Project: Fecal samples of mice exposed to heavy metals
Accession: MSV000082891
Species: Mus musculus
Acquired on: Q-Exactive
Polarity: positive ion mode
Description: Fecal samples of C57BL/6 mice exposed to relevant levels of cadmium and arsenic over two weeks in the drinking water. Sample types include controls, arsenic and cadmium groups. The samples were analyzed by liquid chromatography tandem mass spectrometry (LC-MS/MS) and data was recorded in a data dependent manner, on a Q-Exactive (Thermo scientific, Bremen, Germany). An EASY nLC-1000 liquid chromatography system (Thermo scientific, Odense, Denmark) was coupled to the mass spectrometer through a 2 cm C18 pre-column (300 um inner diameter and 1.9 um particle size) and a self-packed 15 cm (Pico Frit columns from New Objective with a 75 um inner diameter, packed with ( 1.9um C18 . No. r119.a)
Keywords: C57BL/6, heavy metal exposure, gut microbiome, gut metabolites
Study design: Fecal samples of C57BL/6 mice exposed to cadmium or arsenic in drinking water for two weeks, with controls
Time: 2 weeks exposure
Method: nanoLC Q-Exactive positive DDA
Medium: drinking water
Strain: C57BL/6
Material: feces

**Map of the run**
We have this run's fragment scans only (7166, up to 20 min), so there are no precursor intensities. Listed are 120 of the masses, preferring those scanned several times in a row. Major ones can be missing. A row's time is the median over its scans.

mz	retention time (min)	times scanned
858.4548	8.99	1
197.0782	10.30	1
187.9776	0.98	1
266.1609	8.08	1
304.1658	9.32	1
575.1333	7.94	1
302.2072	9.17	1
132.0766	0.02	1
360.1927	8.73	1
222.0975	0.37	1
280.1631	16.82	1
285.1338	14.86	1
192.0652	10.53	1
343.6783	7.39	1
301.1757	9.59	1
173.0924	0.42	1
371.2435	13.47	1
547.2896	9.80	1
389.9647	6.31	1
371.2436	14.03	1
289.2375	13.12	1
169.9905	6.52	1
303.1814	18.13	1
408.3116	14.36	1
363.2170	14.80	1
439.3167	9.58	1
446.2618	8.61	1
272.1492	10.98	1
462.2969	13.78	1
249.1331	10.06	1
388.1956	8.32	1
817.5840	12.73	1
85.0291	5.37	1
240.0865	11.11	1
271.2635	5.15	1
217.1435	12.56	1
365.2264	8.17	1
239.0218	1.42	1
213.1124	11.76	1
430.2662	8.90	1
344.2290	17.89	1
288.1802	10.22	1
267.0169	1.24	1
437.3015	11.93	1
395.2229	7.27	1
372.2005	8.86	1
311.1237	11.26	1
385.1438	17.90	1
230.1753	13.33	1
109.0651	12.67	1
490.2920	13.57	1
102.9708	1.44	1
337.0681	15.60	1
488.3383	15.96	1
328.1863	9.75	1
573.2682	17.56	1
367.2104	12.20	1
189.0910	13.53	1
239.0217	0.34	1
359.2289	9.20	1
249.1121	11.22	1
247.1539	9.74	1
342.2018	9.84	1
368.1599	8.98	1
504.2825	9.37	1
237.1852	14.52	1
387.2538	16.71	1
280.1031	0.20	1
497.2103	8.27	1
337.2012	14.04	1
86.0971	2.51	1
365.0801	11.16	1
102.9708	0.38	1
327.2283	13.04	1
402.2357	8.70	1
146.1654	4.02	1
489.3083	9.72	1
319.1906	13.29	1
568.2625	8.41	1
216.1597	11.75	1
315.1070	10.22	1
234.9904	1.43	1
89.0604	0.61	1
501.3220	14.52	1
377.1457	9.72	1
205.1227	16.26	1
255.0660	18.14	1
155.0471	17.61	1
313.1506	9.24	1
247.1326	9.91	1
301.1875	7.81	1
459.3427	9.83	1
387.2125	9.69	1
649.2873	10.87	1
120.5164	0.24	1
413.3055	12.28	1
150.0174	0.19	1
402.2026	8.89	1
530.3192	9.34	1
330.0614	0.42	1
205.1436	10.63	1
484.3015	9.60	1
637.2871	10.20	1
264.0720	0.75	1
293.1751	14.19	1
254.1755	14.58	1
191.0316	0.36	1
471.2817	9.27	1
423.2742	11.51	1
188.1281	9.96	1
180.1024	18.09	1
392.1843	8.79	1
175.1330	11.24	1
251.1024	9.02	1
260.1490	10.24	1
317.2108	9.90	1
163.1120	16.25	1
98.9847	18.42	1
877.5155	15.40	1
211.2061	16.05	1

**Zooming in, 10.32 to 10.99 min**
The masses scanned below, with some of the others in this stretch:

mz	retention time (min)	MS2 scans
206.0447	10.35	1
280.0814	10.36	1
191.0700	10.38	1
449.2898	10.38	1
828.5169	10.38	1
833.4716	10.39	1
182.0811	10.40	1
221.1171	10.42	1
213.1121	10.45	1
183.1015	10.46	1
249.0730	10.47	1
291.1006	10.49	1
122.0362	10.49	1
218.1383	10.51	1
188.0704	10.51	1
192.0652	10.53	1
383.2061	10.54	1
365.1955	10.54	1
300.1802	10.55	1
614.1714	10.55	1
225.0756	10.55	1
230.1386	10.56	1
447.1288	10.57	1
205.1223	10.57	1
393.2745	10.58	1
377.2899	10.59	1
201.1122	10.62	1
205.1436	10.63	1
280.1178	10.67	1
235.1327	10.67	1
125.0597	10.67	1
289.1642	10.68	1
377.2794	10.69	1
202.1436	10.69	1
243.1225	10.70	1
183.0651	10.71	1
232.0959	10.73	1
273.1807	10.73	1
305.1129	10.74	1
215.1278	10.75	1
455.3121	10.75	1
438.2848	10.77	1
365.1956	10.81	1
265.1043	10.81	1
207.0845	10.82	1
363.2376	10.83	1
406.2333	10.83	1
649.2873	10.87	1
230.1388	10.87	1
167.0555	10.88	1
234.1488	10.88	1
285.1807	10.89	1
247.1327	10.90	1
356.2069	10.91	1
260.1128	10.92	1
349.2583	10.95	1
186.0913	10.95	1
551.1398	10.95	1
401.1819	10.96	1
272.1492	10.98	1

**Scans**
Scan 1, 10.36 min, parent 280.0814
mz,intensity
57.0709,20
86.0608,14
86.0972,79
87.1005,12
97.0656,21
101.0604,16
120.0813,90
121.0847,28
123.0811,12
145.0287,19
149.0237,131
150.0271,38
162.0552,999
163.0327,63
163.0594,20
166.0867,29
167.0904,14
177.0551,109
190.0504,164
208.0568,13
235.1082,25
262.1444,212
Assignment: Best ion formula, uncertain: C13H14NO6+. Estimated probability 0.51.
Peak assignments:
- 190.0504 = C10H8NO3+
- 177.0551 = C10H9O3+
- 162.0552 = C9H8NO2+
- 149.0237 = C8H5O3+
- 120.0813 = C8H10N+

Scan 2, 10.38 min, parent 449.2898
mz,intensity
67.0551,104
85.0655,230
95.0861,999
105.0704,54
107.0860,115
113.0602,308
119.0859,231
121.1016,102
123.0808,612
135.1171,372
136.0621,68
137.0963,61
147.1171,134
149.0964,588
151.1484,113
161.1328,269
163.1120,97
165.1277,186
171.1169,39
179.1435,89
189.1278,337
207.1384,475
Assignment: Ion formula C26H41O6+; adduct and structure open. Estimated probability 0.97.
Peak assignments:
- 207.1384 = C13H19O2+
- 189.1278 = C13H17O+
- 179.1435 = C12H19O+
- 165.1277 = C11H17O+
- 163.1120 = C11H15O+
- 161.1328 = C12H17+
- 151.1484 = C11H19+
- 149.0964 = C10H13O+
- 147.1171 = C11H15+
- 137.0963 = C9H13O+
- 135.1171 = C10H15+
- 123.0808 = C8H11O+
- 121.1016 = C9H13+
- 119.0859 = C9H11+
- 113.0602 = C6H9O2+
- 107.0860 = C8H11+
- 105.0704 = C8H9+
- 95.0861 = C7H11+
- 85.0655 = C5H9O+
- 67.0551 = C5H7+

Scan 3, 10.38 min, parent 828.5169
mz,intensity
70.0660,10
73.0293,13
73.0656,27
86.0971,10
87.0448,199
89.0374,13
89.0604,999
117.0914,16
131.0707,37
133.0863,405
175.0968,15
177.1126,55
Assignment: Likely OCCOCCOCCOCCOCCOCCOCCOCCOCCOCCOCCOCCOCCOCCOCCOCCOCCOCCO (C36H74O19, [M+NH4]+). Estimated probability 0.70. Class: Organooxygen compounds.
Peak assignments:
- 177.1126 = C8H17O4+ (piece *CCOCCOCCOCCO)
- 133.0863 = C6H13O3+ (piece *CCOCCOCCO)
- 89.0604 = C4H9O2+ (piece *CCOCCO)
- 87.0448 = C4H7O2+
Possible structures for C36H74O19 [M+NH4]+ (probability):
- OCCOCCOCCOCCOCCOCCOCCOCCOCCOCCOCCOCCOCCOCCOCCOCCOCCOCCO: 0.70
- not listed: 0.30

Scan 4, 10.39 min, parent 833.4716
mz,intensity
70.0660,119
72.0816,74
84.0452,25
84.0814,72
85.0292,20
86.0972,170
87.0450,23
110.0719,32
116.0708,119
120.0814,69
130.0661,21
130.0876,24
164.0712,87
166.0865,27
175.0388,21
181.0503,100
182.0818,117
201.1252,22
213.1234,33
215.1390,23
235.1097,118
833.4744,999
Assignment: Comes out with scan 3, and the two masses fit one molecule, C36H74O19, as [M+NH4]+ there and [M+Na]+ here. Without that clue: Small ions: 130.0876 C6H12NO2+, 130.0661 C9H8N+, 120.0814 C8H10N+, 116.0708 C5H10NO2+, 87.0450 C4H7O2+, 86.0972 C5H12N+, 85.0292 C4H5O2+, 84.0814 C5H10N+, 84.0452 C4H6NO+, 72.0816 C4H10N+, 70.0660 C4H8N+. Possible markers: 120.0814 (phenylalanine immonium), 86.0972 (leucine or isoleucine immonium), 84.0814 (lysine or pipecolate immonium).

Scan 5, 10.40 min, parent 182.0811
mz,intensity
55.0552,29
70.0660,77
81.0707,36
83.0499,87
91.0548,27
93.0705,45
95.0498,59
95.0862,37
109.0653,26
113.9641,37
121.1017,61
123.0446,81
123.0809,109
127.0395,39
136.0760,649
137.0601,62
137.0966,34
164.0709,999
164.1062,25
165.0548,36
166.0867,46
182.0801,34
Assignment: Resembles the [M+H-H2O]+ spectrum of 3,4-dihydroxyphenylglycol (OCC(O)c1ccc(O)c(O)c1, m/z 153.0546); the precursor differs by +CH3N. That gives C9H12NO3+. The formula is firmer than the structure.
Peak assignments:
- 182.0801 = precursor
- 164.0709 = C9H10NO2+
- 136.0760 = C8H10NO+
- 123.0446 = C7H7O2+
- 95.0498 = C6H7O+
- 93.0705 = C7H9+
- 83.0499 = C5H7O+
- 81.0707 = C6H9+

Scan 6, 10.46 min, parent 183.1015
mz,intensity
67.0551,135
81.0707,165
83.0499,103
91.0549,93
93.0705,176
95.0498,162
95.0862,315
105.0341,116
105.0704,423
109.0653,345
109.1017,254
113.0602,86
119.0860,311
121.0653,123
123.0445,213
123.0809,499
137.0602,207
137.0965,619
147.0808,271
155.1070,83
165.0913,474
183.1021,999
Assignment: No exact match. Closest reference: Dihydroactinidiolide, CC1(C)CCCC2(C)OC(=O)C=C12 ([M+H]+ 181.1223), shifted by +1.9793 (+O -CH2). That gives C10H14O3 ([M+H]+). The scaffold is a hypothesis.
Peak assignments:
- 183.1021 = precursor
- 165.0913 = C10H13O2+
- 155.1070 = C9H15O2+
- 147.0808 = C10H11O+
- 137.0965 = C9H13O+
- 123.0809 = C8H11O+
- 123.0445 = C7H7O2+
- 121.0653 = C8H9O+
- 119.0860 = C9H11+
- 109.1017 = C8H13+
- 109.0653 = C7H9O+
- 105.0704 = C8H9+
- 105.0341 = C7H5O+
- 95.0862 = C7H11+
- 95.0498 = C6H7O+
- 93.0705 = C7H9+
- 91.0549 = C7H7+
- 83.0499 = C5H7O+
- 81.0707 = C6H9+
- 67.0551 = C5H7+

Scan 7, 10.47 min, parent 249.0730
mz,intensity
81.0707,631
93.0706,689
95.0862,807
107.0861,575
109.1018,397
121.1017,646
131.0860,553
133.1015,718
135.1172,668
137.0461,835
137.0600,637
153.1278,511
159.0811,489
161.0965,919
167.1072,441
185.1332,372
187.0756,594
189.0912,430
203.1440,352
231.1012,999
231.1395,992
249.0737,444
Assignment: C11H14NaO5+; most likely C11H14O5 as [M+Na]+. No structure assigned. Another ion of the same compound would help confirm this. Estimated probability 0.70.
Peak assignments:
- 249.0737 = precursor
- 137.0600 = C8H9O2+
- 137.0461 = C4H9O5+
- 131.0860 = C10H11+
- 121.1017 = C9H13+
- 109.1018 = C8H13+
- 107.0861 = C8H11+
- 95.0862 = C7H11+
- 93.0706 = C7H9+
- 81.0707 = C6H9+

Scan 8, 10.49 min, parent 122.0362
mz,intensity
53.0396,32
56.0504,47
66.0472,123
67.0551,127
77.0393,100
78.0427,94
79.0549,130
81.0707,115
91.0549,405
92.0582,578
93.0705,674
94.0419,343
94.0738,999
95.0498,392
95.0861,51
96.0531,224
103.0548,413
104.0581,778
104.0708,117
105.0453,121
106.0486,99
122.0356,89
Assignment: Mass differences fit CO to 94.0419. Small ions: 77.0393 C6H5+, 67.0551 C5H7+.

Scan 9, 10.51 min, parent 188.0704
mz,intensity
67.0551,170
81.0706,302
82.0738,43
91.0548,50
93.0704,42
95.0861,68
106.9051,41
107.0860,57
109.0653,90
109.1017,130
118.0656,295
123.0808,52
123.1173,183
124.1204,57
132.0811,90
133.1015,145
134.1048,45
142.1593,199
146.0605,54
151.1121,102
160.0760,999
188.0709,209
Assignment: Ion formula C11H10NO2+; adduct and structure open. Another ion of the same compound would help confirm this. Estimated probability 0.95.
Peak assignments:
- 188.0709 = precursor
- 160.0760 = C10H10NO+
- 146.0605 = C9H8NO+
- 132.0811 = C9H10N+
- 118.0656 = C8H8N+
- 91.0548 = C7H7+
- 67.0551 = C5H7+

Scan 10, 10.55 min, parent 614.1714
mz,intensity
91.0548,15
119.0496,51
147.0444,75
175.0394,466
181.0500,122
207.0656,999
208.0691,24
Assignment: C26H32NO16+; most likely C26H28O16 as [M+NH4]+. No structure assigned. Estimated probability 0.99. Class: Organooxygen compounds.
Peak assignments:
- 207.0656 = C11H11O4+
- 181.0500 = C9H9O4+
- 175.0394 = C10H7O3+
- 147.0444 = C9H7O2+
- 119.0496 = C8H7O+

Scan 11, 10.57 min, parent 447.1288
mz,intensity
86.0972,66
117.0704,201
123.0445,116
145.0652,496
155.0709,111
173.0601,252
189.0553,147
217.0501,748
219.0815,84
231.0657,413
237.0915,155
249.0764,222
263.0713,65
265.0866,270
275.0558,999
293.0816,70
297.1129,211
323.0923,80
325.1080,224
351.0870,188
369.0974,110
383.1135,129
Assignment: C22H23O10+; most likely C22H22O10 as [M+H]+. No structure assigned. Estimated probability 0.97.
Peak assignments:
- 383.1135 = C21H19O7+
- 369.0974 = C20H17O7+
- 351.0870 = C20H15O6+
- 325.1080 = C19H17O5+
- 323.0923 = C19H15O5+
- 297.1129 = C18H17O4+
- 293.0816 = C18H13O4+
- 275.0558 = C14H11O6+
- 265.0866 = C17H13O3+
- 263.0713 = C17H11O3+
- 249.0764 = C13H13O5+
- 237.0915 = C16H13O2+
- 231.0657 = C13H11O4+
- 219.0815 = C16H11O+
- 217.0501 = C12H9O4+
- 189.0553 = C11H9O3+
- 173.0601 = C11H9O2+
- 155.0709 = C8H11O3+
- 145.0652 = C10H9O+
- 123.0445 = C7H7O2+
- 117.0704 = C9H9+
Possible structures for C22H22O10 [M+H]+ (probability):
- COc1cc(C2c3c(cc(OC)c(O)c3OC)C=C(C(=O)O)C2C(=O)O)cc(OC)c1O: 0.11
- COc1cc(C=C2C(=O)OC(c3cc(OC)c(O)c(OC)c3)C2C(=O)O)cc(OC)c1O: 0.09
- COC1=CC(=CC(C(=O)O)C(=Cc2cc(OC)c(O)c(OC)c2)C(=O)O)C=C(OC)C1=O: 0.05
- not listed: 0.75

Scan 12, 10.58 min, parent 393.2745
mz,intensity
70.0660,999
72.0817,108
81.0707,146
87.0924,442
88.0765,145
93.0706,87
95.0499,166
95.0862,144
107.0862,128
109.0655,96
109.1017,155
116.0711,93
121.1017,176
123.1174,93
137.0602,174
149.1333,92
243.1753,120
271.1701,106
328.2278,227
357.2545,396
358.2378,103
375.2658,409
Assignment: C22H37N2O4+; most likely C22H36N2O4 as [M+H]+. No structure assigned. Estimated probability 0.81.
Peak assignments:
- 375.2658 = C22H35N2O3+
- 358.2378 = C22H32NO3+
- 357.2545 = C22H33N2O2+
- 328.2278 = C21H30NO2+
- 243.1753 = C17H23O+
- 149.1333 = C11H17+
- 137.0602 = C8H9O2+
- 123.1174 = C9H15+
- 121.1017 = C9H13+
- 116.0711 = C5H10NO2+
- 109.1017 = C8H13+
- 109.0655 = C7H9O+
- 107.0862 = C8H11+
- 95.0862 = C7H11+
- 95.0499 = C6H7O+
- 93.0706 = C7H9+
- 88.0765 = C4H10NO+
- 87.0924 = C4H11N2+
- 81.0707 = C6H9+
- 72.0817 = C4H10N+
- 70.0660 = C4H8N+

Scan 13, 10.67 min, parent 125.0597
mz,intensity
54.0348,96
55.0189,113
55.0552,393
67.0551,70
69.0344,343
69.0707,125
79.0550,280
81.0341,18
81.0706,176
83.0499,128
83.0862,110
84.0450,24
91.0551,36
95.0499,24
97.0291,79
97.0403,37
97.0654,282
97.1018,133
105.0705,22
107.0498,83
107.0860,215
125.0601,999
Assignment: C7H9O2+; most likely C7H8O2 as [M+H]+. No structure assigned. Estimated probability 0.73.
Peak assignments:
- 125.0601 = precursor
- 107.0498 = C7H7O+
- 97.0654 = C6H9O+
- 97.0291 = C5H5O2+
- 95.0499 = C6H7O+
- 83.0499 = C5H7O+
- 81.0706 = C6H9+
- 81.0341 = C5H5O+
- 79.0550 = C6H7+
- 69.0707 = C5H9+
- 69.0344 = C4H5O+
- 67.0551 = C5H7+
- 55.0552 = C4H7+
- 55.0189 = C3H3O+

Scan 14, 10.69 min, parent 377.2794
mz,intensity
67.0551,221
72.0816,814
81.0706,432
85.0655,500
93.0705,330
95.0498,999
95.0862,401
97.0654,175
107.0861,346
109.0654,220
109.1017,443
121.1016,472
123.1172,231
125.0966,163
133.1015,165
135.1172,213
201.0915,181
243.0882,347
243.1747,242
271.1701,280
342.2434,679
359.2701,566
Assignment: C22H37N2O3+; most likely C22H36N2O3 as [M+H]+. No structure assigned. Estimated probability 0.88.
Peak assignments:
- 359.2701 = C22H35N2O2+
- 342.2434 = C22H32NO2+
- 243.1747 = C17H23O+
- 201.0915 = C13H13O2+
- 135.1172 = C10H15+
- 133.1015 = C10H13+
- 125.0966 = C8H13O+
- 123.1172 = C9H15+
- 121.1016 = C9H13+
- 109.1017 = C8H13+
- 109.0654 = C7H9O+
- 107.0861 = C8H11+
- 97.0654 = C6H9O+
- 95.0862 = C7H11+
- 95.0498 = C6H7O+
- 93.0705 = C7H9+
- 85.0655 = C5H9O+
- 81.0706 = C6H9+
- 72.0816 = C4H10N+
- 67.0551 = C5H7+

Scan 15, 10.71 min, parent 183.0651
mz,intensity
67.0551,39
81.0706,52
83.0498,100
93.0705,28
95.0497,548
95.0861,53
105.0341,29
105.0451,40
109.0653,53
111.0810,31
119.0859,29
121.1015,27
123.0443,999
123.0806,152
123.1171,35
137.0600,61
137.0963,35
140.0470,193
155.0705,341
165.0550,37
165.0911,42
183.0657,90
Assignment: Level 3: C9H10O4 | [M+H]+ | Syringaldehyde or isomer | COc1cc(C=O)cc(OC)c1O.
Peak assignments:
- 183.0657 = precursor
- 155.0705 = C8H11O3+
- 140.0470 = C7H8O3+•
- 123.0443 = C7H7O2+
- 95.0497 = C6H7O+
- 67.0551 = C5H7+

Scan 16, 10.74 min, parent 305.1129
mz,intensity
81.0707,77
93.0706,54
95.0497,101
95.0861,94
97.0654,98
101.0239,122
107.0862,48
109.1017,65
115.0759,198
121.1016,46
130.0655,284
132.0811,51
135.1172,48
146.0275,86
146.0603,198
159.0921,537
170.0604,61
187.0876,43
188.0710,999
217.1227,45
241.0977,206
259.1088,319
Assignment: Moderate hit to 2-(3-carboxypropanoylamino)-3-indol-3-ylpropanoic acid, O=C(O)CCC(=O)NC(Cc1c[nH]c2ccccc12)C(=O)O; C15H16N2O5 as [M+H]+. The formula is firmer than the structure. Compound class: Organic acids and derivatives > Carboxylic acids and derivatives.
Peak assignments:
- 259.1088 = C14H15N2O3+
- 241.0977 = C14H13N2O2+
- 188.0710 = C11H10NO2+
- 187.0876 = C11H11N2O+
- 170.0604 = C11H8NO+
- 159.0921 = C10H11N2+
- 146.0603 = C9H8NO+
- 132.0811 = C9H10N+
- 130.0655 = C9H8N+
- 101.0239 = C4H5O3+

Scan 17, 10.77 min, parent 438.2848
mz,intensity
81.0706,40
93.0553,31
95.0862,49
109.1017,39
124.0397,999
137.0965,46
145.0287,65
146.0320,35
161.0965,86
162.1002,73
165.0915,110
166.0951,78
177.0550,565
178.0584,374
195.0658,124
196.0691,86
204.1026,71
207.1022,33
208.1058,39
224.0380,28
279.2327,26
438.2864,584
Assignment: Ion formula C24H40NO6+; adduct and structure open. Another ion of the same compound would help confirm this. Estimated probability 0.91.
Peak assignments:
- 438.2864 = precursor
- 204.1026 = C12H14NO2+
- 195.0658 = C10H11O4+
- 177.0550 = C10H9O3+
- 165.0915 = C10H13O2+
- 161.0965 = C11H13O+
- 145.0287 = C9H5O2+
- 137.0965 = C9H13O+
- 124.0397 = C6H6NO2+
- 95.0862 = C7H11+
- 81.0706 = C6H9+

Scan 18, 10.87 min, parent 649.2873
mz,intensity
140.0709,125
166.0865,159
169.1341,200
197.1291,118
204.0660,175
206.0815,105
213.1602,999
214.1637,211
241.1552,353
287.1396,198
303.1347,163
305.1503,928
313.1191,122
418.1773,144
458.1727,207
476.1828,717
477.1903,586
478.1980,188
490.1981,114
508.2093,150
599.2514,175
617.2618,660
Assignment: Best ion formula, uncertain: C34H41N4O9+. Another ion of the same compound would help confirm this. Estimated probability 0.68.
Peak assignments:
- 617.2618 = C33H37N4O8+
- 599.2514 = C33H35N4O7+
- 508.2093 = C27H30N3O7+
- 490.1981 = C27H28N3O6+
- 478.1980 = C26H28N3O6+
- 477.1903 = C23H29N2O9+
- 476.1828 = C26H26N3O6+
- 458.1727 = C26H24N3O5+
- 418.1773 = C24H24N3O4+
- 313.1191 = C17H17N2O4+
- 305.1503 = C16H21N2O4+
- 303.1347 = C16H19N2O4+
- 287.1396 = C16H19N2O3+
- 241.1552 = C12H21N2O3+
- 213.1602 = C11H21N2O2+
- 206.0815 = C11H12NO3+
- 204.0660 = C11H10NO3+
- 197.1291 = C10H17N2O2+
- 169.1341 = C9H17N2O+
- 166.0865 = C9H12NO2+
- 140.0709 = C7H10NO2+

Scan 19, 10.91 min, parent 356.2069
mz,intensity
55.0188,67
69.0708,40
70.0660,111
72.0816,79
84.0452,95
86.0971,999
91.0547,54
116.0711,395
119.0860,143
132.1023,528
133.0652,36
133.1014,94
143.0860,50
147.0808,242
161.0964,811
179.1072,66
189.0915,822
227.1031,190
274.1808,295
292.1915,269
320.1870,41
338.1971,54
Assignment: Ion formula C18H30NO6+; adduct and structure open. Estimated probability 0.99. Class: Carboxylic acids and derivatives.
Peak assignments:
- 338.1971 = C18H28NO5+
- 320.1870 = C18H26NO4+
- 292.1915 = C17H26NO3+
- 274.1808 = C17H24NO2+
- 189.0915 = C12H13O2+
- 179.1072 = C11H15O2+
- 161.0964 = C11H13O+
- 147.0808 = C10H11O+
- 143.0860 = C11H11+
- 133.1014 = C10H13+
- 132.1023 = C6H14NO2+
- 119.0860 = C9H11+
- 116.0711 = C5H10NO2+
- 91.0547 = C7H7+
- 86.0971 = C5H12N+
- 84.0452 = C4H6NO+
- 72.0816 = C4H10N+
- 70.0660 = C4H8N+
- 69.0708 = C5H9+
- 55.0188 = C3H3O+

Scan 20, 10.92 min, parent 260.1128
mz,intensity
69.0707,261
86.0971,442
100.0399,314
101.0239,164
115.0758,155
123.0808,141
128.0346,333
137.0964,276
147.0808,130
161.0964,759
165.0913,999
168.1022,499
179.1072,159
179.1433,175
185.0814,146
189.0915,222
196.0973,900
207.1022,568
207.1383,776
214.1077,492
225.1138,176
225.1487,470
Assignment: C11H18NO6+; most likely C11H17NO6 as [M+H]+. No structure assigned. Estimated probability 0.99. Class: Carboxylic acids and derivatives.
Peak assignments:
- 214.1077 = C10H16NO4+
- 196.0973 = C10H14NO3+
- 185.0814 = C9H13O4+
- 168.1022 = C9H14NO2+
- 165.0913 = C10H13O2+
- 147.0808 = C10H11O+
- 137.0964 = C9H13O+
- 128.0346 = C5H6NO3+
- 123.0808 = C8H11O+
- 115.0758 = C6H11O2+
- 101.0239 = C4H5O3+
- 100.0399 = C4H6NO2+
- 86.0971 = C5H12N+
- 69.0707 = C5H9+

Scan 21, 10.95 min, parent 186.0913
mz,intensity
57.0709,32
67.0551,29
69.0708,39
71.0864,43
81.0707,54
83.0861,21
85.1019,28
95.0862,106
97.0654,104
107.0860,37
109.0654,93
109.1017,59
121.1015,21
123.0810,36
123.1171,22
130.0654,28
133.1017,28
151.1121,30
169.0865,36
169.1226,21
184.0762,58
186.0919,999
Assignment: Level 4: C12H12NO+.
Peak assignments:
- 186.0919 = precursor
- 130.0654 = C9H8N+
- 109.0654 = C7H9O+
- 97.0654 = C6H9O+
- 81.0707 = C6H9+
- 67.0551 = C5H7+

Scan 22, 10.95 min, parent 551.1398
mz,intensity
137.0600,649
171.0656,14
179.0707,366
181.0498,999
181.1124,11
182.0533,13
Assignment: Ion formula C25H27O14+; adduct and structure open. Estimated probability 0.97.
Peak assignments:
- 181.0498 = C9H9O4+
- 179.0707 = C10H11O3+
- 137.0600 = C8H9O2+

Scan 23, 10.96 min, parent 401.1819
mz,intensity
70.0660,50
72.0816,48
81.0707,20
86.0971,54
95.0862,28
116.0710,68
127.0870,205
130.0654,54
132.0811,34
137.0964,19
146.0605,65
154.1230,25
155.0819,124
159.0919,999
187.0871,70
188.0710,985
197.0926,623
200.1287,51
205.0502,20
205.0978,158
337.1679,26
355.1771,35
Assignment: C20H25N4O5+; most likely C20H24N4O5 as [M+H]+. No structure assigned. Estimated probability 0.94.
Peak assignments:
- 205.0978 = C11H13N2O2+
- 200.1287 = C10H18NO3+
- 197.0926 = C9H13N2O3+
- 188.0710 = C11H10NO2+
- 187.0871 = C11H11N2O+
- 159.0919 = C10H11N2+
- 155.0819 = C7H11N2O2+
- 146.0605 = C9H8NO+
- 130.0654 = C9H8N+
- 127.0870 = C6H11N2O+
- 116.0710 = C5H10NO2+
- 86.0971 = C5H12N+
- 72.0816 = C4H10N+
- 70.0660 = C4H8N+
Possible structures for C20H24N4O5 [M+H]+ (probability):
- CC(C)C1N=C(O)C(CC(=O)NC(Cc2c[nH]c3ccccc23)C(=O)O)N=C1O (in silico): 0.06
- CC=C(NC(=O)C(C)NC(C)=O)C(=O)NC(Cc1c[nH]c2ccccc12)C(=O)O (in silico): 0.04
- not listed: 0.90

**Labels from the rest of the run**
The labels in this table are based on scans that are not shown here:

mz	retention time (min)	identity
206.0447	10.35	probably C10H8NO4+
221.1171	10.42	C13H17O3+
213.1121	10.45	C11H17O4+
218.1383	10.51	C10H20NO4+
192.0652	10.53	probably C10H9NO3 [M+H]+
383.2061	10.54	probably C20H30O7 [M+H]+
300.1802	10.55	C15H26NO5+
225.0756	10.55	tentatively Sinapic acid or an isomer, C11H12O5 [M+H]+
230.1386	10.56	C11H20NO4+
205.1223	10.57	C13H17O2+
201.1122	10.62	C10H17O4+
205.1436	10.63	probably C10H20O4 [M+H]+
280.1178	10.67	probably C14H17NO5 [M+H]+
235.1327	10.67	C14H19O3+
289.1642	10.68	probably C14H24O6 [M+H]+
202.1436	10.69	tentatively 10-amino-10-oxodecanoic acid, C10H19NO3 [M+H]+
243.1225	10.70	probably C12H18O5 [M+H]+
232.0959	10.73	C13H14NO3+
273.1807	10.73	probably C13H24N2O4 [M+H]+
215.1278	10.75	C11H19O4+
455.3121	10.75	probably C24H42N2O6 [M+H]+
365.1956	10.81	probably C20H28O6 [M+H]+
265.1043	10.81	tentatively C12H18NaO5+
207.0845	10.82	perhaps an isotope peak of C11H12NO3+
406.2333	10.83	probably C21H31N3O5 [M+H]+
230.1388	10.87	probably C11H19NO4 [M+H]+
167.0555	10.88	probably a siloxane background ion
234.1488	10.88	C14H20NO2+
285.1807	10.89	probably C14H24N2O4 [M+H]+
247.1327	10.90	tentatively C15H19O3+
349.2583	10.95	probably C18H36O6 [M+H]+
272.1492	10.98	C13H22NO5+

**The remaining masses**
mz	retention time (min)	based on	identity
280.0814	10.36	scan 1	tentatively C13H14NO6+
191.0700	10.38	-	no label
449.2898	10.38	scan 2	C26H41O6+
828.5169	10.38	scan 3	likely OCCOCCOCCOCCOCCOCCOCCOCCOCCOCCOCCOCCOCCOCCOCCOCCOCCOCCO, C36H74O19 [M+NH4]+, usually a lab contaminant
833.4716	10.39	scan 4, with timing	probably [M+Na]+ of the molecule that gives 828.5169 (C36H74O19), usually a lab contaminant
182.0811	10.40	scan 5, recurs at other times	C9H12NO3+ (perhaps background, or a peak's tail)
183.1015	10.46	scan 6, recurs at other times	probably C10H14O3 [M+H]+ (perhaps background, or a peak's tail)
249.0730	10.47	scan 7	probably C11H14O5 [M+Na]+
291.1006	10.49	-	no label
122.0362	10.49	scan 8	no label
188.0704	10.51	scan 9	probably C11H10NO2+
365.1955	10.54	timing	probably [M+H-H2O]+ of the molecule that gives 383.2061 (C20H30O7)
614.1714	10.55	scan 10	probably C26H28O16 [M+NH4]+
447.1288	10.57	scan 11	probably C22H22O10 [M+H]+
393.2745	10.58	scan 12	probably C22H36N2O4 [M+H]+
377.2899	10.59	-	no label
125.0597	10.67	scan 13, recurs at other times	probably C7H8O2 [M+H]+ (perhaps background, or a peak's tail)
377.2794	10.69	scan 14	probably C22H36N2O3 [M+H]+
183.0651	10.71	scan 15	tentatively Syringaldehyde or an isomer, C9H10O4 [M+H]+
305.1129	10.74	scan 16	tentatively 2-(3-carboxypropanoylamino)-3-indol-3-ylpropanoic acid or an isomer, C15H16N2O5 [M+H]+
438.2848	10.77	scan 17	probably C24H40NO6+
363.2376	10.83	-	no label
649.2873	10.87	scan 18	tentatively C34H41N4O9+
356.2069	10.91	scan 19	C18H30NO6+
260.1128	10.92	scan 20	probably C11H17NO6 [M+H]+
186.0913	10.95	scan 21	C12H12NO+
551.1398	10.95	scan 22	C25H27O14+
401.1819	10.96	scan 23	probably C20H24N4O5 [M+H]+

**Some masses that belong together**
- At 10.38 min, 2 masses probably come from one molecule, likely OCCOCCOCCOCCOCCOCCOCCOCCOCCOCCOCCOCCOCCOCCOCCOCCOCCOCCO (C36H74O19), usually a lab contaminant: 828.5169 [M+NH4]+ and 833.4716 [M+Na]+.
- At 10.54 min, 2 masses probably come from one molecule, C20H30O7: 383.2061 [M+H]+ and 365.1955 [M+H-H2O]+.